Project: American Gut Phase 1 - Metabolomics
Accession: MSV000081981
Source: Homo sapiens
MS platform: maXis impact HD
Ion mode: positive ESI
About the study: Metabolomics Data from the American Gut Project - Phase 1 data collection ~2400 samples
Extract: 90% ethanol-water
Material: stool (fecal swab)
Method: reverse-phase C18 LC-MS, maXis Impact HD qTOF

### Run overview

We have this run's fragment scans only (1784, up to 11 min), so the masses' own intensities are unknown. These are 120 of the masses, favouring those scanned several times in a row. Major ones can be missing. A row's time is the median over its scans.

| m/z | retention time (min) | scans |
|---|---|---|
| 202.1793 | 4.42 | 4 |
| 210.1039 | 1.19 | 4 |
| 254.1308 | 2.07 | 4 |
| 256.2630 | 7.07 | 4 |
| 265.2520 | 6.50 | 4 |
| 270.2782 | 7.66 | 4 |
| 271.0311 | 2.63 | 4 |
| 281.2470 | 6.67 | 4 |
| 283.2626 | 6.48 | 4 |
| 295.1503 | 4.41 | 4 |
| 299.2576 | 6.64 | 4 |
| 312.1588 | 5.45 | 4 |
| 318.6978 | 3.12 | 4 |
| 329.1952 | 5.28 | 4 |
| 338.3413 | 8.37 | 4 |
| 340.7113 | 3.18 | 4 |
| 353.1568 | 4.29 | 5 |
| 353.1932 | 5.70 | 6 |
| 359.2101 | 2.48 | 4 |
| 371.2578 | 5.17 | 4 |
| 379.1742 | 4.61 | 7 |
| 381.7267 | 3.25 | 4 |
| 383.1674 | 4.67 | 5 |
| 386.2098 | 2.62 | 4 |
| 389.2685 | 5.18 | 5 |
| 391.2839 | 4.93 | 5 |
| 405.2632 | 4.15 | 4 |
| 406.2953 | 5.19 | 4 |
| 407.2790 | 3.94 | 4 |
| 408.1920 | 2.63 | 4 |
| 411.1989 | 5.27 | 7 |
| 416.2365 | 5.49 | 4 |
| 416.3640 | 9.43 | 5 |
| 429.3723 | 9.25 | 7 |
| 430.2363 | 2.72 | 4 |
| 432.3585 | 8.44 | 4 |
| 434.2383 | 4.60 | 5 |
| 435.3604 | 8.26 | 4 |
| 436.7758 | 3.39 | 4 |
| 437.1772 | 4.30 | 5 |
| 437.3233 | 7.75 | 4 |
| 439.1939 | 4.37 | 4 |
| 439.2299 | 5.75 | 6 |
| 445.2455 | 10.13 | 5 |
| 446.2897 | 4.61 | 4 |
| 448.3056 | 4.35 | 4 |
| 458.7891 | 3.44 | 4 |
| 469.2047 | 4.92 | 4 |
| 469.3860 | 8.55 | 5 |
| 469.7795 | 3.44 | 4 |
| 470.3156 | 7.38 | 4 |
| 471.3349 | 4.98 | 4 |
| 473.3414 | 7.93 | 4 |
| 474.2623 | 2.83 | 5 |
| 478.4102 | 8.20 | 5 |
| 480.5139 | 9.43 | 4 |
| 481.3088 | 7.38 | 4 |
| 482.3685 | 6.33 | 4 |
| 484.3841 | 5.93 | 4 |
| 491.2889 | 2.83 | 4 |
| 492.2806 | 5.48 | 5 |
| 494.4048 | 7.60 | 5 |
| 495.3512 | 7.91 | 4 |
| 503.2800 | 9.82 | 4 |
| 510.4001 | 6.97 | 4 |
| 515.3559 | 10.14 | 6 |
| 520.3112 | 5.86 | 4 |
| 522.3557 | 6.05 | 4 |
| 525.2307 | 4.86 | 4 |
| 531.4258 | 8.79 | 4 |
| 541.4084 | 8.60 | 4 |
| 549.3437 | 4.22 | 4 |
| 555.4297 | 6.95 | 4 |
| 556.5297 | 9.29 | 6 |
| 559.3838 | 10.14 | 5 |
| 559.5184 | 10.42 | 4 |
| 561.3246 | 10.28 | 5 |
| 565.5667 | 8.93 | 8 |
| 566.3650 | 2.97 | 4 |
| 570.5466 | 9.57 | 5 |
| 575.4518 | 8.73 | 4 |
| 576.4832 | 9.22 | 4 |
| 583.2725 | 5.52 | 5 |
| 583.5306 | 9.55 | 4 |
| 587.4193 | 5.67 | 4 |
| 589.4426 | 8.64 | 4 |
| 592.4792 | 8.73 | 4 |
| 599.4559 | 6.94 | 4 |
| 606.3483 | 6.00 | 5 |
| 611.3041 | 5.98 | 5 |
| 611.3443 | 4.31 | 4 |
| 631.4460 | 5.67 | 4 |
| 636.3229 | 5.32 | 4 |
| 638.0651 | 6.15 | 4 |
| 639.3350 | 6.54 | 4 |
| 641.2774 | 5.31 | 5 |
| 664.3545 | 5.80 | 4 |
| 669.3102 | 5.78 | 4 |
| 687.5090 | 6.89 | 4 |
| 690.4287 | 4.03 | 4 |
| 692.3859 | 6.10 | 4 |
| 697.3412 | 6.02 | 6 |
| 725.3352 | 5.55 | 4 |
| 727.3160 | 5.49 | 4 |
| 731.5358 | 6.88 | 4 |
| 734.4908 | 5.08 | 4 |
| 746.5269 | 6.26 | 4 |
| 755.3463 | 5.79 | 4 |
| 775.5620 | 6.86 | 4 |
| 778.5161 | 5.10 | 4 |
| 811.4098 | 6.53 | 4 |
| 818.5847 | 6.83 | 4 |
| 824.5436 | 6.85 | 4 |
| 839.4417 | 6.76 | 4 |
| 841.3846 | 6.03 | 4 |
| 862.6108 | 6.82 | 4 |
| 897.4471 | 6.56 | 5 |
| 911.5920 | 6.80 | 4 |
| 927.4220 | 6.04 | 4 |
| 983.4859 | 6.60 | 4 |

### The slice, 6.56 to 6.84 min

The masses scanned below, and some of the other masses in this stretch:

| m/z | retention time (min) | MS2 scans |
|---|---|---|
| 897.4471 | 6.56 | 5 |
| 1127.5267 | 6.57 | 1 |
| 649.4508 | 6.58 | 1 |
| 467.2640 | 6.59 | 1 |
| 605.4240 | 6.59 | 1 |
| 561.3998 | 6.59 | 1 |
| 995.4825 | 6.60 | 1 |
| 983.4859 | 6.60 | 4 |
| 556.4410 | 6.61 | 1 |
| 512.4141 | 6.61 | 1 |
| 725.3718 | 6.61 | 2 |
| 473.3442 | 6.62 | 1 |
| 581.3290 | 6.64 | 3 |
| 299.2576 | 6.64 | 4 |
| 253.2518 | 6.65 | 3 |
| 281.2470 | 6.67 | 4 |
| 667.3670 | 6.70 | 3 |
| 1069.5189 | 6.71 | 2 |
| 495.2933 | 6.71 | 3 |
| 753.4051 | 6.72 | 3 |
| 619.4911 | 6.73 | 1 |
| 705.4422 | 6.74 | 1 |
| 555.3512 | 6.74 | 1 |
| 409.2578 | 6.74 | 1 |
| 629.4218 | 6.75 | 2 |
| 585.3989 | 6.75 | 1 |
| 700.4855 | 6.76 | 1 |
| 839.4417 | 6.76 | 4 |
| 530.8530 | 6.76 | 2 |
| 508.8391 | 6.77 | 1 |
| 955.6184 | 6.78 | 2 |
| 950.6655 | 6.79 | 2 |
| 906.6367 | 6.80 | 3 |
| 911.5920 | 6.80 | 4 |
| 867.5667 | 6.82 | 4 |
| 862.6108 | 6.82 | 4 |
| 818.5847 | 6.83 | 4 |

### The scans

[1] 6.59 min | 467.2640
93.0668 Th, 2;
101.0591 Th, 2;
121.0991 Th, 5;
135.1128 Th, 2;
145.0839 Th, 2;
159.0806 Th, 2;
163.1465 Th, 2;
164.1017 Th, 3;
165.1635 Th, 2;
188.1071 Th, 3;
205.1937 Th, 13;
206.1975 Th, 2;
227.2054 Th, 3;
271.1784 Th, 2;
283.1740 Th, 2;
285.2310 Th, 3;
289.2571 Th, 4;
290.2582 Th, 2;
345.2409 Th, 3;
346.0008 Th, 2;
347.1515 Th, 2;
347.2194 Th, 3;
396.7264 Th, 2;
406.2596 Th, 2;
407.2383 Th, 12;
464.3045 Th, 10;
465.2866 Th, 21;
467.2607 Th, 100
Best ion formula, uncertain: C23H40NaO8+. A better scan would help confirm this.

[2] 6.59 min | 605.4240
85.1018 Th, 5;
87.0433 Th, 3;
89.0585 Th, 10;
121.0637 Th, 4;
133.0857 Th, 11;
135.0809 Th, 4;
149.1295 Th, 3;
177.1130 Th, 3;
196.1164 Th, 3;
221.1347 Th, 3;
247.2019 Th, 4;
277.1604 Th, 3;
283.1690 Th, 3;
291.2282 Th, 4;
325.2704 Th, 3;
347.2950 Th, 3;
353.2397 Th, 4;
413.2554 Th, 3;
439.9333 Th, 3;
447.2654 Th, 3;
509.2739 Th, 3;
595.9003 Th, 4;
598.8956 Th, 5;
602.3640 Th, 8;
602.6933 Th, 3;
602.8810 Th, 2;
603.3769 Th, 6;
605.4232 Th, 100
Tentatively Polidocanol, CCCCCCCCCCCCOCCOCCOCCOCCOCCOCCOCCOCCOCCO or a related isomer (C30H62O10, [M+Na]+).

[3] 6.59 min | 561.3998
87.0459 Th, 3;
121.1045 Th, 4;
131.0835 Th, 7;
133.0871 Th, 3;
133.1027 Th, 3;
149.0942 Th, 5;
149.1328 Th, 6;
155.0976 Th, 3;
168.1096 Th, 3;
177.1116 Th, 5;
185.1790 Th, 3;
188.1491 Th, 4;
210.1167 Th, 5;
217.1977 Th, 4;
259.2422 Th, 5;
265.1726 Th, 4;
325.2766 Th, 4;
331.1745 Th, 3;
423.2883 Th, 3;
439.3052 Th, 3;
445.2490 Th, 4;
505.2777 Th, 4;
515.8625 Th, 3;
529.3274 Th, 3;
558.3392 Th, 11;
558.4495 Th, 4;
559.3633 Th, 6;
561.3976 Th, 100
Best ion formula, uncertain: C28H58NaO9+. A better scan would help confirm this.

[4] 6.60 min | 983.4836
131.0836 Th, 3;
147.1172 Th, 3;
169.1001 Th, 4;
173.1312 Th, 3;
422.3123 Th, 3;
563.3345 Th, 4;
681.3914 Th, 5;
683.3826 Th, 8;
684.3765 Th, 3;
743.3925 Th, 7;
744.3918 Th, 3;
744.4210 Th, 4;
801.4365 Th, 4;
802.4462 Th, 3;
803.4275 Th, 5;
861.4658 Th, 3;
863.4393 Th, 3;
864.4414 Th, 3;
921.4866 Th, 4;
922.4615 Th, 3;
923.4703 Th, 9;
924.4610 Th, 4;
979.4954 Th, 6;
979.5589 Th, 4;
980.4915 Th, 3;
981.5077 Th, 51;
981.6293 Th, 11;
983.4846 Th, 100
Composition C47H76NaO20+; not identified further. A better scan would help confirm this.

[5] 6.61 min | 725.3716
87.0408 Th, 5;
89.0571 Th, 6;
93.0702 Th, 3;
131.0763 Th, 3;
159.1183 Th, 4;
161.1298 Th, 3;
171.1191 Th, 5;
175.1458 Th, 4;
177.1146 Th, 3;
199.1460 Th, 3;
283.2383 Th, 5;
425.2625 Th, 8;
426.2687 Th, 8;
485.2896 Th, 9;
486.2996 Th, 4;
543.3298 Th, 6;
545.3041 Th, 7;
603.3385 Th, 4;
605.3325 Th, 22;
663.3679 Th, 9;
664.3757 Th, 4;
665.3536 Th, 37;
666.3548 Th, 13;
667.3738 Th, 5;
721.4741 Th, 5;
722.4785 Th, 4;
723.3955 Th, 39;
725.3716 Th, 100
Best ion formula, uncertain: C35H58NaO14+. A better scan would help confirm this. (p = 0.81).
Peaks:
- 93.0702 C7H9+
- 545.3041 C29H46NaO8+
- 603.3385 C30H51O12+
- 605.3325 C33H49O10+
- 663.3679 C34H56NaO11+ loss of CH2O3
- 664.3757 C34H57NaO11+•
- 725.3716 C35H58NaO14+ precursor

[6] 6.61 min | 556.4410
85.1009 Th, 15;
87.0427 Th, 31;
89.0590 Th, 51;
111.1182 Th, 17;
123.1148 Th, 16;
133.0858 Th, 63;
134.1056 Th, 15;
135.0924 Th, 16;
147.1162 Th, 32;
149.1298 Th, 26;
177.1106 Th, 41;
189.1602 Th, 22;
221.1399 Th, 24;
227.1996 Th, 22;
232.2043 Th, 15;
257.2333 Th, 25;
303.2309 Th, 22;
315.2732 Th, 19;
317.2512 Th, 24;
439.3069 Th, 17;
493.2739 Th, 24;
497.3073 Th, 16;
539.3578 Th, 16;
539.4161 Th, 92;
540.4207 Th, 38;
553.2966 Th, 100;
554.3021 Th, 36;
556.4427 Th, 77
Best ion formula, uncertain: C28H62NO9+.

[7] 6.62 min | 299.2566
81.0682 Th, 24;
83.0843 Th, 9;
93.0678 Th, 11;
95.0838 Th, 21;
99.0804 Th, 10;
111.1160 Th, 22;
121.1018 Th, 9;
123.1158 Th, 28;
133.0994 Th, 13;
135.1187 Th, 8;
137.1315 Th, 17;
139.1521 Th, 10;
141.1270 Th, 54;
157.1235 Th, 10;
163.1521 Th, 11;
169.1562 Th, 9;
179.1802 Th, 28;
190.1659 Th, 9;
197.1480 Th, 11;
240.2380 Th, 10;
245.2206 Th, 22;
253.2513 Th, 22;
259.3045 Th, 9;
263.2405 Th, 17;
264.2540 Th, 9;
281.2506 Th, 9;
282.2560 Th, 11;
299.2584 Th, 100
Best ion formula, uncertain: C18H35O3+.

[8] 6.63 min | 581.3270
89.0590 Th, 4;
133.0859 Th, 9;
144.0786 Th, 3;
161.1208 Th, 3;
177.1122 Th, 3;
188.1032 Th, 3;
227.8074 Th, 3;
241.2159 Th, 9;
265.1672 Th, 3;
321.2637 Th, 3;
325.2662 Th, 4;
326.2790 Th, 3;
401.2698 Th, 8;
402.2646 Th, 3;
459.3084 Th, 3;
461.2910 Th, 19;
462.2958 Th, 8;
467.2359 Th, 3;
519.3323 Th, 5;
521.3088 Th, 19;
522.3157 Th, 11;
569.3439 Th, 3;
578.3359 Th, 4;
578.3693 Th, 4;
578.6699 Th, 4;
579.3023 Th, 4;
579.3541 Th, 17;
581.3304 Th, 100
Best ion formula, uncertain: C29H50NaO10+. A better scan would help confirm this. (p = 0.68).
Peaks:
- 89.0590 C4H9O2+
- 133.0859 C6H13O3+
- 177.1122 C8H17O4+
- 241.2159 C15H29O2+
- 321.2637 C17H37O5+
- 461.2910 C27H41O6+
- 581.3304 C29H50NaO10+ precursor

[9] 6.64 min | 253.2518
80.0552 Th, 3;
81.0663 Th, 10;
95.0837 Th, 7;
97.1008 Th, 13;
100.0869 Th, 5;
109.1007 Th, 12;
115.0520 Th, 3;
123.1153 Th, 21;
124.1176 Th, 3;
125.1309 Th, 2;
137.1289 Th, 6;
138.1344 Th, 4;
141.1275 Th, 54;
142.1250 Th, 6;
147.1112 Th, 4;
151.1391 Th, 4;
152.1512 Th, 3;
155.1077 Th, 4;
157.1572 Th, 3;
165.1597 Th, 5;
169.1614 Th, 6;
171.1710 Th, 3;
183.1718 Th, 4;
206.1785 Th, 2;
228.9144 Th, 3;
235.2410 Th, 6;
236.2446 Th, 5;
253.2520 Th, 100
Best ion formula, uncertain: C17H33O+. A better scan would help confirm this. (p = 0.86).
Peaks:
- 97.1008 C7H13+
- 109.1007 C8H13+
- 141.1275 C9H17O+
- 235.2410 C17H31+ loss of H2O
- 253.2520 C17H33O+ precursor

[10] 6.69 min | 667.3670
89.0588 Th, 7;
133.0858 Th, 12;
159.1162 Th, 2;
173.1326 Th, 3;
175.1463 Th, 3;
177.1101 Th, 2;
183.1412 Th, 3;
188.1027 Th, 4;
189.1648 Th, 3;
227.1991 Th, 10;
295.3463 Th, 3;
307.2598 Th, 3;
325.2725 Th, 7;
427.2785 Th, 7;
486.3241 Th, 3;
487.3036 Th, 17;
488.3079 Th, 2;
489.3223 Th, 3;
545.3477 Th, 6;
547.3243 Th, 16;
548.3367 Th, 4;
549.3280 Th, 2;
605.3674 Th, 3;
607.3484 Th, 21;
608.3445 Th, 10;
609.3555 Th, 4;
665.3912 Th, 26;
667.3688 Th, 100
Mass differences fit C6H12O6 to 487.3036. Low-mass fragments fit 173.1326 C13H17+, 159.1162 C12H15+, 89.0588 C4H9O2+. Possible markers: 89.0588 (polyethylene glycol unit).

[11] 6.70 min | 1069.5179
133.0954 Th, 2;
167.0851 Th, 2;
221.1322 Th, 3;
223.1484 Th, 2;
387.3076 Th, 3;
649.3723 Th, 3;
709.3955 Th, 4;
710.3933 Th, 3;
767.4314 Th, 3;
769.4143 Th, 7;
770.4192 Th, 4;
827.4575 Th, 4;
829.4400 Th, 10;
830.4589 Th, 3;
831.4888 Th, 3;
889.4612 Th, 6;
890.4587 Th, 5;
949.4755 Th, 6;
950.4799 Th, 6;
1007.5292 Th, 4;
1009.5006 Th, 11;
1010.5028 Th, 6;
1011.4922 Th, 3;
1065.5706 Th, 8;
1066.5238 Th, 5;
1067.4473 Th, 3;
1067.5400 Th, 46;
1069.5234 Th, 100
Best ion formula, uncertain: C51H82NaO22+.

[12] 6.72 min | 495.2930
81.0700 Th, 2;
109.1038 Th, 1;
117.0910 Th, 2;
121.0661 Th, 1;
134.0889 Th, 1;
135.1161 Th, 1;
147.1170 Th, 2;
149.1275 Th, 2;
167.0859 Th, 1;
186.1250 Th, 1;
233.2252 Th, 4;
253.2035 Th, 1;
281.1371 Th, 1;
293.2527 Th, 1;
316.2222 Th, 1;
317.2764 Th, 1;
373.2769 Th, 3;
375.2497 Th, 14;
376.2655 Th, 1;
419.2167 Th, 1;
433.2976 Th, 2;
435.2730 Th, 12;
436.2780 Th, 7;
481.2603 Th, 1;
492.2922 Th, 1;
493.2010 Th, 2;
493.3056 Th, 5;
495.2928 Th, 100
Best ion formula, uncertain: C25H44NaO8+. (p = 0.80).
Peaks:
- 81.0700 C6H9+
- 117.0910 C6H13O2+
- 135.1161 C10H15+
- 147.1170 C11H15+
- 167.0859 C13H11+
- 233.2252 C17H29+
- 375.2497 C21H36NaO4+
- 495.2928 C25H44NaO8+ precursor

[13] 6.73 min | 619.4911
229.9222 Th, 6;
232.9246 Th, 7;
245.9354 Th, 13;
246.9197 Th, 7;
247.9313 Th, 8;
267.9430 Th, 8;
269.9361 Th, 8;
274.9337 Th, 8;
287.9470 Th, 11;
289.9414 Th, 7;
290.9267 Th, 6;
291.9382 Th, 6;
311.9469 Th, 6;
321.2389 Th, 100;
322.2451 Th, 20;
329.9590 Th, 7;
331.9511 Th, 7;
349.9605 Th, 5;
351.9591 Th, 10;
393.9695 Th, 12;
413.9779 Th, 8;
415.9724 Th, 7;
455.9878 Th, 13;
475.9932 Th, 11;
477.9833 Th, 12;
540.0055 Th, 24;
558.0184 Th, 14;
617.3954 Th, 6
Best ion formula, uncertain: C36H68NaO6+.

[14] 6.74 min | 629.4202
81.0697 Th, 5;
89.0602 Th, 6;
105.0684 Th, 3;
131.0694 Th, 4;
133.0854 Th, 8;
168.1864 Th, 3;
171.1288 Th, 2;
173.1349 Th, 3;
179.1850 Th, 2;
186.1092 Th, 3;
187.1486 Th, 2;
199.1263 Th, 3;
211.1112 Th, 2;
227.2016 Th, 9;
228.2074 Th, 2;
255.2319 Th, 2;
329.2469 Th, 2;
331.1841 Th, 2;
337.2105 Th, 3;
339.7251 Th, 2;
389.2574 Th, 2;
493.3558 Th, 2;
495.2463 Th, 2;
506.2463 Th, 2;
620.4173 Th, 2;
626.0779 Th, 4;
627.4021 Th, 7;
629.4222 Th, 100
Low-mass fragments fit 89.0602 C4H9O2+, 81.0697 C6H9+. Possible markers: 89.0602 (polyethylene glycol unit).

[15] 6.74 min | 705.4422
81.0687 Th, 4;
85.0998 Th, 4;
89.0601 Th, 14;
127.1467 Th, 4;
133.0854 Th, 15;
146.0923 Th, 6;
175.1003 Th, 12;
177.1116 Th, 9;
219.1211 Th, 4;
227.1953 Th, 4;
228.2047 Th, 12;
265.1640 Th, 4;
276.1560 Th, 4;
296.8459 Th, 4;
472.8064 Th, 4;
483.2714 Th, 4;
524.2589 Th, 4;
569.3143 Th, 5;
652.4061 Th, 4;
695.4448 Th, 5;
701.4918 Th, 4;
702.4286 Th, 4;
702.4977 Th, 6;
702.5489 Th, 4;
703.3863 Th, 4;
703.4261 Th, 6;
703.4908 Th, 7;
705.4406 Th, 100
Best ion formula, uncertain: C36H65O13+.

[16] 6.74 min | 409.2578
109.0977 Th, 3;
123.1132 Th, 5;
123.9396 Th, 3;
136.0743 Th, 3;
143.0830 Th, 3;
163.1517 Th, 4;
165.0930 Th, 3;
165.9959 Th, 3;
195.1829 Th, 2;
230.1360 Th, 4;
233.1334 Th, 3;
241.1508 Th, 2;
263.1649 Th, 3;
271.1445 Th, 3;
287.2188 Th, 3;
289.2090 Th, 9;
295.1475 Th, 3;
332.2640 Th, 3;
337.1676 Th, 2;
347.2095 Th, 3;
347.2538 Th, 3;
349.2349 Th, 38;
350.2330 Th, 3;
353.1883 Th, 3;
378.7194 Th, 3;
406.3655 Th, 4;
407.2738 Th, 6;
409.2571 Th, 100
Best ion formula, uncertain: C23H37O6+. (p = 0.58).
Candidates for C23H36O6 [M+H]+, with the chance of each:
- CC(=O)OC1CCC2(C)C(CCC3(C)CCCC3OC(C)=O)C(=O)CCC2(O)C1 10%
- something else 90%
Peaks:
- 263.1649 C16H23O3+
- 349.2349 C21H33O4+ loss of C2H4O2
- 409.2571 C23H37O6+ precursor

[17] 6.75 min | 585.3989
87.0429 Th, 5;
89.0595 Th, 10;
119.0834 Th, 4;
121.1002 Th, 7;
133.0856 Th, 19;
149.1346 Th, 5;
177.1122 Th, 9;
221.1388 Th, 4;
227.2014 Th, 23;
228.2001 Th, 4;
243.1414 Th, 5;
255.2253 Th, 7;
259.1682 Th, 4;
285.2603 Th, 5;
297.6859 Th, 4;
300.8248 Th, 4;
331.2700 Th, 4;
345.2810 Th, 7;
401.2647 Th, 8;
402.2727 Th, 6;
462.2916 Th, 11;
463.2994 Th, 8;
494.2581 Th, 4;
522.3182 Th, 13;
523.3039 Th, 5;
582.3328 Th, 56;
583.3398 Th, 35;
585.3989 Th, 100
Best ion formula, uncertain: C32H57O9+.

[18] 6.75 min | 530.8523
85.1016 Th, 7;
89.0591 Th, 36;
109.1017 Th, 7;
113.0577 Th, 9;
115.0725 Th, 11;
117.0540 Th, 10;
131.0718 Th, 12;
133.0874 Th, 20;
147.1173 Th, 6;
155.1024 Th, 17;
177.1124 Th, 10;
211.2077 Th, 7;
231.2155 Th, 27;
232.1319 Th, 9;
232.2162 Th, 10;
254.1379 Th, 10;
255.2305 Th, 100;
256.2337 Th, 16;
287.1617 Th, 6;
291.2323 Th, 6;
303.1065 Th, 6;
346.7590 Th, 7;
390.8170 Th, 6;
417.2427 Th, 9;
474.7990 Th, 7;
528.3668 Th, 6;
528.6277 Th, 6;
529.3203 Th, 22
Low-mass fragments fit 147.1173 C11H15+, 117.0540 C5H9O3+, 109.1017 C8H13+, 89.0591 C4H9O2+, 85.1016 C6H13+. Possible markers: 89.0591 (polyethylene glycol unit).

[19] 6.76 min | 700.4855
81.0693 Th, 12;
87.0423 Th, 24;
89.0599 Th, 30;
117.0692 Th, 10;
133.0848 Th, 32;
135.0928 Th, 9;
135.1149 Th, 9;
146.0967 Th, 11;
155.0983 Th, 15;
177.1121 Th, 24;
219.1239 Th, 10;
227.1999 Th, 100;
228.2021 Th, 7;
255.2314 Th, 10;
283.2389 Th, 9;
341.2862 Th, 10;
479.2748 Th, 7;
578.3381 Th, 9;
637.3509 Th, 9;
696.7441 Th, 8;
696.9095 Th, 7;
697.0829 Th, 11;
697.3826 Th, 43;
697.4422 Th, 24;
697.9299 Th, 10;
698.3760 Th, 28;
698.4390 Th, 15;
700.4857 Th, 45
Tentatively CCCCCCCCCCCC(=O)OCCOCCOCCOCCOCCOCCOCCOCCOCCOCCOC(C)=O or a related isomer (C34H66O13, [M+NH4]+). A better scan would help confirm this. (p = 0.69).
Peaks:
- 81.0693 C6H9+
- 89.0599 C4H9O2+
- 117.0692 C9H9+
- 133.0848 C6H13O3+
- 177.1121 C8H17O4+
- 219.1239 C13H17NO2+•
- 227.1999 C14H27O2+
- 255.2314 C16H31O2+
- 700.4857 C34H70NO13+ precursor

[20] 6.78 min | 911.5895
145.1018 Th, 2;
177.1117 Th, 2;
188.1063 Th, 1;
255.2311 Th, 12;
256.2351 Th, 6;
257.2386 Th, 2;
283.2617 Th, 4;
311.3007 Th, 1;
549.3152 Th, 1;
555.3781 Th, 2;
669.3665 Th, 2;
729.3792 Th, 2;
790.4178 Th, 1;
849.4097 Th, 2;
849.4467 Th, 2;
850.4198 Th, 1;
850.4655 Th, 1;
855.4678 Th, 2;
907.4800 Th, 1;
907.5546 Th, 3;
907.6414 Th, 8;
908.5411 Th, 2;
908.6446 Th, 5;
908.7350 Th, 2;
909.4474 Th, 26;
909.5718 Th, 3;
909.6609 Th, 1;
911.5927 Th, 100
Composition C44H88NaO17+; not identified further. This ion alone may not settle the call.

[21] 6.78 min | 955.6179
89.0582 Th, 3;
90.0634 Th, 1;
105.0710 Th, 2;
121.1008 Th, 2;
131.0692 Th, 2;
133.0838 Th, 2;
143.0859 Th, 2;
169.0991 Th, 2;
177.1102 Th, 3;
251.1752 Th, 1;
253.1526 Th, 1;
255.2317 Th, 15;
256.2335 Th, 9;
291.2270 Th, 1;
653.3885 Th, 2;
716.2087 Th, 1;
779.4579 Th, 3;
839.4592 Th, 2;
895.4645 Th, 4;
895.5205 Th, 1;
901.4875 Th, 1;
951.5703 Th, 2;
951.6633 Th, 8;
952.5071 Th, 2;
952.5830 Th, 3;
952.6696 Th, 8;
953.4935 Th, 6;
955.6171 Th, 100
Composition C46H92NaO18+; not identified further. This ion alone may not settle the call.

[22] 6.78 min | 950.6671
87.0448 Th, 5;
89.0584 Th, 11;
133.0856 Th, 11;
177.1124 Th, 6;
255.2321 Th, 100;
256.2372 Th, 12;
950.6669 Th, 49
[M+NH4]+ of C46H92O18; probably CCCCCCCCCCCCCC(=O)OCCOCCOCCOCCOCCOCCOCCOCCOCCOCCOCCOCCOCCOCCOCCOCCO or a near isomer. (p = 0.71). Likely class: Fatty Acyls.
Peaks:
- 87.0448 C4H7O2+
- 133.0856 C6H13O3+
- 177.1124 C8H17O4+
- 255.2321 C16H31O2+
- 950.6669 C46H96NO18+ precursor

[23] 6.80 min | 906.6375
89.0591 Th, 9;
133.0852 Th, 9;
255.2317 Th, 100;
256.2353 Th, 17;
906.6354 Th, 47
[M+NH4]+ of C44H88O17; probably CCCCCCCCCCCCCC(=O)OCCOCCOCCOCCOCCOCCOCCOCCOCCOCCOCCOCCOCCOCCOCCO or a near isomer. (p = 0.77).
Peaks:
- 89.0591 C4H9O2+
- 133.0852 C6H13O3+
- 255.2317 C16H31O2+
- 906.6354 C44H92NO17+ precursor

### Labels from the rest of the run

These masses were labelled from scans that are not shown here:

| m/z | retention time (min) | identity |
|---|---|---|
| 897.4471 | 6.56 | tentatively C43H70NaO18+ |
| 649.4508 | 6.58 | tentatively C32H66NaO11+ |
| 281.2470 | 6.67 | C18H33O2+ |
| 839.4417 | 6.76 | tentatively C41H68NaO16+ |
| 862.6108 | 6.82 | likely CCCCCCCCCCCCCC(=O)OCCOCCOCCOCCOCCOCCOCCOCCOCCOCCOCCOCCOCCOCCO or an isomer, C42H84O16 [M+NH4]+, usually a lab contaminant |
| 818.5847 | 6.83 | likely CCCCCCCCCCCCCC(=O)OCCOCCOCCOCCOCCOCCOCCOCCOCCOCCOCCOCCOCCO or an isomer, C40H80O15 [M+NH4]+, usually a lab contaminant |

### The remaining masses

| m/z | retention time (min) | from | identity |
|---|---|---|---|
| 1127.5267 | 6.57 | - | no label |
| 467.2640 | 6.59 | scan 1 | tentatively C23H40NaO8+ |
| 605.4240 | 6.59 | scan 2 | tentatively Polidocanol or an isomer, C30H62O10 [M+Na]+, usually a lab contaminant |
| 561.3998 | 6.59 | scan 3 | tentatively C28H58NaO9+ |
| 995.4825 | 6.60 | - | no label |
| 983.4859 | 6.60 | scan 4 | probably C47H76NaO20+ |
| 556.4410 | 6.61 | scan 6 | tentatively C28H62NO9+ |
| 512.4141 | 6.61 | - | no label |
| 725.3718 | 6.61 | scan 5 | tentatively C35H58NaO14+ |
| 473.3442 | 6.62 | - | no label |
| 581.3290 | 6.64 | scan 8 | tentatively C29H50NaO10+ |
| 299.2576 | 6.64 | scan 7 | tentatively C18H35O3+ |
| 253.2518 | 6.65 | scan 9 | tentatively C17H33O+ |
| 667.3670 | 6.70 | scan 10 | no label |
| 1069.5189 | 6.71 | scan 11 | tentatively C51H82NaO22+ |
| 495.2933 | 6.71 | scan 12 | tentatively C25H44NaO8+ |
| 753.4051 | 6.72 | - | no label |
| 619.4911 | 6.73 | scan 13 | tentatively C36H68NaO6+ |
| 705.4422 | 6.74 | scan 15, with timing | tentatively C36H65O13+, though it may just be [M+Na]+ of the molecule that gives 700.4855 (C34H66O13), usually a lab contaminant |
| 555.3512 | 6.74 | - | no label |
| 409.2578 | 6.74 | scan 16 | tentatively C23H37O6+ |
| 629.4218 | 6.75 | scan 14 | no label |
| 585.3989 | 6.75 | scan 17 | tentatively C32H57O9+ |
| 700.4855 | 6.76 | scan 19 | tentatively CCCCCCCCCCCC(=O)OCCOCCOCCOCCOCCOCCOCCOCCOCCOCCOC(C)=O or an isomer, C34H66O13 [M+NH4]+, usually a lab contaminant |
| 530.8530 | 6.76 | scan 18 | no label |
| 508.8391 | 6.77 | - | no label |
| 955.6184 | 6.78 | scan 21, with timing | probably [M+Na]+ of the molecule that gives 950.6655 (C46H92O18), usually a lab contaminant |
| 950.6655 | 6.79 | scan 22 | likely CCCCCCCCCCCCCC(=O)OCCOCCOCCOCCOCCOCCOCCOCCOCCOCCOCCOCCOCCOCCOCCOCCO or an isomer, C46H92O18 [M+NH4]+, usually a lab contaminant |
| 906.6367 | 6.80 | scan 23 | likely CCCCCCCCCCCCCC(=O)OCCOCCOCCOCCOCCOCCOCCOCCOCCOCCOCCOCCOCCOCCOCCO or an isomer, C44H88O17 [M+NH4]+, usually a lab contaminant |
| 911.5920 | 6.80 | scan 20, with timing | probably [M+Na]+ of the molecule that gives 906.6367 (C44H88O17), usually a lab contaminant |
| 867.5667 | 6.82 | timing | probably [M+Na]+ of the molecule that gives 862.6108 (C42H84O16), usually a lab contaminant |

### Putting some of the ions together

- At 6.79 min, 2 masses probably come from one molecule, likely CCCCCCCCCCCCCC(=O)OCCOCCOCCOCCOCCOCCOCCOCCOCCOCCOCCOCCOCCOCCOCCOCCO or an isomer (C46H92O18), usually a lab contaminant: 950.6655 [M+NH4]+ and 955.6184 [M+Na]+.
- At 6.80 min, 2 masses probably come from one molecule, likely CCCCCCCCCCCCCC(=O)OCCOCCOCCOCCOCCOCCOCCOCCOCCOCCOCCOCCOCCOCCOCCO or an isomer (C44H88O17), usually a lab contaminant: 906.6367 [M+NH4]+ and 911.5920 [M+Na]+.
- At 6.82 min, 2 masses probably come from one molecule, likely CCCCCCCCCCCCCC(=O)OCCOCCOCCOCCOCCOCCOCCOCCOCCOCCOCCOCCOCCOCCO or an isomer (C42H84O16), usually a lab contaminant: 862.6108 [M+NH4]+ and 867.5667 [M+Na]+.